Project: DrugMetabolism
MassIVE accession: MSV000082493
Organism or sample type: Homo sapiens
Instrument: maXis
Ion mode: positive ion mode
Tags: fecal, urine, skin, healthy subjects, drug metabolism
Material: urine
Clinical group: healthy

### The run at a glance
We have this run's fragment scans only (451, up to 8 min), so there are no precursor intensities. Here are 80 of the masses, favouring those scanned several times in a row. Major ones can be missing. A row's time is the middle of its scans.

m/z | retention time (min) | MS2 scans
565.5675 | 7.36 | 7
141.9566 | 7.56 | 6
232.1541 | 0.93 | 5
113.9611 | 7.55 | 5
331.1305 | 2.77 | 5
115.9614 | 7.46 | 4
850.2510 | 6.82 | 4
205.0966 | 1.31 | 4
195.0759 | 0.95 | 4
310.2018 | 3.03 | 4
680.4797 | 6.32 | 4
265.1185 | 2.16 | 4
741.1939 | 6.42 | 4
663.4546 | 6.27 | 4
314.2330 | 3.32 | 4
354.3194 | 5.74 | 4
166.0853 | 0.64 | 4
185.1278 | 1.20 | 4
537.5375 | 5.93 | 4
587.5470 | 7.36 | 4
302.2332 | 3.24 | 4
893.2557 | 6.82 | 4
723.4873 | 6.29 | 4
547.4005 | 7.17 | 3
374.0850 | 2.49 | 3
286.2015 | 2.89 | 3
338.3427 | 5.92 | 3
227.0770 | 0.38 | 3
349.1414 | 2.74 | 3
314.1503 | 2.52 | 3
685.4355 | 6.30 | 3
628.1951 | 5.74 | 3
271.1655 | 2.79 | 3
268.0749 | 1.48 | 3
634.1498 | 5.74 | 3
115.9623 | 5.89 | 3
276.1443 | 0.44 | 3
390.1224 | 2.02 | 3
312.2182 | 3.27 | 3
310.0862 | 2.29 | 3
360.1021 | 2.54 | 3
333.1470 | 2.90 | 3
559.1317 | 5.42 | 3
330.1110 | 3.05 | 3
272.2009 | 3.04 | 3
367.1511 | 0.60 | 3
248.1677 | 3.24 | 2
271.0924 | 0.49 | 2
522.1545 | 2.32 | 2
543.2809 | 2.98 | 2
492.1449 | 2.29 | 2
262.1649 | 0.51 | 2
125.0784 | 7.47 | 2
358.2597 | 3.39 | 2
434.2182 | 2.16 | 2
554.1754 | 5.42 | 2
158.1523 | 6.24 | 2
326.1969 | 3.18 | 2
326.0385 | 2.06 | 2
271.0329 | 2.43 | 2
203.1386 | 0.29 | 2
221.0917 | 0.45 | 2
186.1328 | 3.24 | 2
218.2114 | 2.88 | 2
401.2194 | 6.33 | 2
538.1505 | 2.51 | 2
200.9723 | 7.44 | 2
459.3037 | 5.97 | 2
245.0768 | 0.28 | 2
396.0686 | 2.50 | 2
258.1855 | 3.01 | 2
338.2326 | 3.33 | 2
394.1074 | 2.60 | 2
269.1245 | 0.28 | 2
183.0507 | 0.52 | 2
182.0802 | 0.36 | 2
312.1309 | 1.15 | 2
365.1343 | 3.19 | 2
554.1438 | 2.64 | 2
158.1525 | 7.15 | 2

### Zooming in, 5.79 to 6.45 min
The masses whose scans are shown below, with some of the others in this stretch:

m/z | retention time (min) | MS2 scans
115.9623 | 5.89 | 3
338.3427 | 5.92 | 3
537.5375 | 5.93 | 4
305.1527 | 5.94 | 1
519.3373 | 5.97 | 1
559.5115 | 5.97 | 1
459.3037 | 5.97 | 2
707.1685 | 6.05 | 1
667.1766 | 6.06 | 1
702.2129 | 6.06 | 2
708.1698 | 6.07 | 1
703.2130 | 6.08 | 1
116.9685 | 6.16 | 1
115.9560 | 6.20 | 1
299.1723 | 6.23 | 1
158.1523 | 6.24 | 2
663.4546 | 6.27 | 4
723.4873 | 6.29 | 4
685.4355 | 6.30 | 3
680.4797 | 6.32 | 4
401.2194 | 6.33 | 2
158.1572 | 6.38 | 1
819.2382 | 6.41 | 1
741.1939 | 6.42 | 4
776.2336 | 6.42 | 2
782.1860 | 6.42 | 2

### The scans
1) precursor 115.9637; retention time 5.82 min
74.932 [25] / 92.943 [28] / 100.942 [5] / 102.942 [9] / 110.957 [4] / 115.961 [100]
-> Likely inorganic or metal-containing ion. A better scan would help confirm this.

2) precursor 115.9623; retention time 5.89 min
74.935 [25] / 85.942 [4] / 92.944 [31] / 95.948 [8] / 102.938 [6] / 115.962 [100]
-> Likely inorganic or metal-containing ion. A better scan would help confirm this.

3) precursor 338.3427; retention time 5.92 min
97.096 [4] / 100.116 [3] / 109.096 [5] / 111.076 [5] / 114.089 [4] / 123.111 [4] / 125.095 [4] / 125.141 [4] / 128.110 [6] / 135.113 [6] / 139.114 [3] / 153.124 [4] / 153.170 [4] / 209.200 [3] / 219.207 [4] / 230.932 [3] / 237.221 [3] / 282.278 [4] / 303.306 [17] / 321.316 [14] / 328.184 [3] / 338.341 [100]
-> Likely the lipid FA 22:1 amide (C22H43NO, [M+H]+).

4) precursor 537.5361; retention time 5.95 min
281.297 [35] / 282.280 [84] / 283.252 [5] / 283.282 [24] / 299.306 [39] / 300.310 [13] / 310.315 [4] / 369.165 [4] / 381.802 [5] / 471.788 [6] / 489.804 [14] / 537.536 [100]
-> Tentatively N-[2-(hexadecanoylamino)ethyl]hexadecanamide, CCCCCCCCCCCCCCCC(=O)NCCNC(=O)CCCCCCCCCCCCCCC or a related isomer (C34H68N2O2, [M+H]+). Likely class: Fatty Acyls. A better scan would help confirm this.
Fragment ions:
- 281.297: C18H37N2+
- 282.280: C18H36NO+
- 299.306: C18H39N2O+
- 537.536: C34H69N2O2+ precursor

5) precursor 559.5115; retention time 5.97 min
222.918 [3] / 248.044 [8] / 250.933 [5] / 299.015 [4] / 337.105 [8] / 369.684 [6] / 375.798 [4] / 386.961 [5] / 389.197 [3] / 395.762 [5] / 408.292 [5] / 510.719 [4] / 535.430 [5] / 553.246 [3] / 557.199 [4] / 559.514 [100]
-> Ion formula C34H68N2NaO2+; adduct and structure open. Another ion of the same compound would help confirm this.

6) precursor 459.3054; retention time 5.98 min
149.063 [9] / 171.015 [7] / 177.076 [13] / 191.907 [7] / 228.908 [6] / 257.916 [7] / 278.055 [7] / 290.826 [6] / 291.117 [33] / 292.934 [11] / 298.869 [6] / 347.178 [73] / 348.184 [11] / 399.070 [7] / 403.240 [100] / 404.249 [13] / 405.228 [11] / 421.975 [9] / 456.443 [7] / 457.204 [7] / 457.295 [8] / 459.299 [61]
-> Best ion formula, uncertain: C30H39N2O2+. A better scan would help confirm this.

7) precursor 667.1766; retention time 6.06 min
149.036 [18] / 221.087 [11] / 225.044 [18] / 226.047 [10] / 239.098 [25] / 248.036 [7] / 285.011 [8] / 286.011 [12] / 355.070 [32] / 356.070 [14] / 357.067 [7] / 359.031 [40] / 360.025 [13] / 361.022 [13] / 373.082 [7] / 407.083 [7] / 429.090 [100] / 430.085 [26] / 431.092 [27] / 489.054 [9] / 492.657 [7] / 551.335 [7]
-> Likely siloxane background ion. A better scan would help confirm this.

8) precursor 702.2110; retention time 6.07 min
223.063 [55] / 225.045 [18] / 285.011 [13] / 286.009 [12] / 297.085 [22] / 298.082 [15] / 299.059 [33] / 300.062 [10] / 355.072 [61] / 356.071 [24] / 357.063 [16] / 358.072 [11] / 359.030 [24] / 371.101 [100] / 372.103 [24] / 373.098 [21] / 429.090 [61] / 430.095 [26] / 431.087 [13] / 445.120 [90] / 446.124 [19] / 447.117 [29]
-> Likely siloxane background ion.

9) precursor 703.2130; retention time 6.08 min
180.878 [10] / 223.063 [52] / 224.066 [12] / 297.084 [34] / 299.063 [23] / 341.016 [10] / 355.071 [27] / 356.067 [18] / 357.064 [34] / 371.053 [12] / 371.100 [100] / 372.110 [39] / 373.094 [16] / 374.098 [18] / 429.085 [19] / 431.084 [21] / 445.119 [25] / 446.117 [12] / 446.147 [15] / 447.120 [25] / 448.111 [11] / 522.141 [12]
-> Likely siloxane background ion. A better scan would help confirm this.

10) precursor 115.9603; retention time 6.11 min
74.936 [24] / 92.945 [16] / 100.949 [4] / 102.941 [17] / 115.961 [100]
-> Likely inorganic or metal-containing ion.

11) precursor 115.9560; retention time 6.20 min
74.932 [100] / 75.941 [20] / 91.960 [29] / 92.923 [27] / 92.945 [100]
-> Likely inorganic or metal-containing ion.

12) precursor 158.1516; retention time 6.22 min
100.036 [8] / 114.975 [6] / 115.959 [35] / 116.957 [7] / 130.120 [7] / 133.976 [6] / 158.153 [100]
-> Likely inorganic or metal-containing ion. A better scan would help confirm this.

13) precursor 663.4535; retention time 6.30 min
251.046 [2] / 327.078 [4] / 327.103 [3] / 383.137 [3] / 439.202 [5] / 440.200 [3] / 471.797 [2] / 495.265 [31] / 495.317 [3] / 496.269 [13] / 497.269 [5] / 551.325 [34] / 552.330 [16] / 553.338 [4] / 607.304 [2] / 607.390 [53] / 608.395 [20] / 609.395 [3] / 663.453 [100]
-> Tris(2,4-di-tert-butylphenyl)phosphate, C42H63O4P, [M+H]+, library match (level 2). SMILES CC(C)(C)c1ccc(OP(=O)(Oc2ccc(C(C)(C)C)cc2C(C)(C)C)Oc2ccc(C(C)(C)C)cc2C(C)(C)C)c(C(C)(C)C)c1. Class: Organic phosphoric acids and derivatives.
Fragment ions:
- 383.137: C22H24O4P+
- 439.202: C26H32O4P+
- 495.265: C30H40O4P+
- 551.325: C34H48O4P+
- 553.338: C34H50O4P+
- 607.390: C38H56O4P+
- 663.453: C42H64O4P+ precursor

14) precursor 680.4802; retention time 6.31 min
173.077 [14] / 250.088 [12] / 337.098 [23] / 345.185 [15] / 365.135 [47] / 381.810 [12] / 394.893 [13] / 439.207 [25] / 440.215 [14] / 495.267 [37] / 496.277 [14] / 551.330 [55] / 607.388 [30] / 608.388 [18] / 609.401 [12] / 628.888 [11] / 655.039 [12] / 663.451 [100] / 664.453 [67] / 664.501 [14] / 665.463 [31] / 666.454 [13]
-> Appears at about the same time as scan 13, and together they fit one molecule, C42H63O4P, as [M+H]+ there and [M+NH4]+ here. That would make the ion C42H67NO4P+.
Fragment ions:
- 495.267: C30H40O4P+
- 551.330: C34H48O4P+
- 607.388: C38H56O4P+
- 608.388: C37H55NO4P+
- 609.401: C38H58O4P+
- 663.451: C42H64O4P+
- 664.453: C41H63NO4P+

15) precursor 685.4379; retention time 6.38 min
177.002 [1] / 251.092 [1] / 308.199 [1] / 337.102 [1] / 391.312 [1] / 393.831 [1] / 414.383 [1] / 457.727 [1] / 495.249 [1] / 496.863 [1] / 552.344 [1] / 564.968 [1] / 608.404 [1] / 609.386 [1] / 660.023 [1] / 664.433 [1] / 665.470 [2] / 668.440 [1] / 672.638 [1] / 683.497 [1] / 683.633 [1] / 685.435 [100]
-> Comes out with scan 13, and together they fit one molecule, C42H63O4P, as [M+H]+ there and [M+Na]+ here. So this ion is probably C42H63NaO4P+.

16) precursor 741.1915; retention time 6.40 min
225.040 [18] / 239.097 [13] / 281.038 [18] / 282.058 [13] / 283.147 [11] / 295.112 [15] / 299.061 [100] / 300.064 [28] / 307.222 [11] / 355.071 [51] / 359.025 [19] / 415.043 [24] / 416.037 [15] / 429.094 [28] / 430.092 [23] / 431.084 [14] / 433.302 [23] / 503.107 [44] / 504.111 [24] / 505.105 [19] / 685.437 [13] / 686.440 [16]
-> Likely siloxane background ion. A better scan would help confirm this.

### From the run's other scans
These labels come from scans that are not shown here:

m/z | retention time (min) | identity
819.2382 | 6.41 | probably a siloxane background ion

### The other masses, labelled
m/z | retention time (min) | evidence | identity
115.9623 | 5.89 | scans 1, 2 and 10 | probably an inorganic or metal-containing ion
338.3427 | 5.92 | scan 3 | likely FA 22:1 amide, C22H43NO [M+H]+, usually a lab contaminant
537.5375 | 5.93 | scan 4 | tentatively N-[2-(hexadecanoylamino)ethyl]hexadecanamide or an isomer, C34H68N2O2 [M+H]+, usually a lab contaminant
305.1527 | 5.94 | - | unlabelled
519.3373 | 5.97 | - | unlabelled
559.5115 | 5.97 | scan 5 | probably C34H68N2NaO2+
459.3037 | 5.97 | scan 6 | tentatively C30H39N2O2+
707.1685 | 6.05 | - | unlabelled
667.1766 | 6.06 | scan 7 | probably a siloxane background ion
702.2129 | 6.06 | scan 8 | probably a siloxane background ion
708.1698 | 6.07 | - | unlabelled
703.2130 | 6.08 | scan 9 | probably a siloxane background ion
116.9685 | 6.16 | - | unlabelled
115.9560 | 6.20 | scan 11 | probably an inorganic or metal-containing ion
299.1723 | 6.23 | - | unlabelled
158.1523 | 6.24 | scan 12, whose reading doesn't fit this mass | unlabelled
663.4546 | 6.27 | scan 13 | putatively Tris(2,4-di-tert-butylphenyl)phosphate, C42H63O4P [M+H]+, usually a lab contaminant
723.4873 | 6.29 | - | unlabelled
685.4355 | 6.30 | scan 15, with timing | probably [M+Na]+ of the molecule that gives 663.4546 (putatively Tris(2,4-di-tert-butylphenyl)phosphate), usually a lab contaminant
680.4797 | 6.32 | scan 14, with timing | probably [M+NH4]+ of the molecule that gives 663.4546 (putatively Tris(2,4-di-tert-butylphenyl)phosphate), usually a lab contaminant
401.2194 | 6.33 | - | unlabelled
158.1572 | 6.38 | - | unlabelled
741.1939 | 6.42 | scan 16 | probably a siloxane background ion
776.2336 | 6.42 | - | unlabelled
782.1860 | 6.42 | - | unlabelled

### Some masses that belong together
- At 6.27 min, 3 masses probably come from one molecule, putatively Tris(2,4-di-tert-butylphenyl)phosphate (C42H63O4P), usually a lab contaminant: 663.4546 [M+H]+, 685.4355 [M+Na]+ and 680.4797 [M+NH4]+.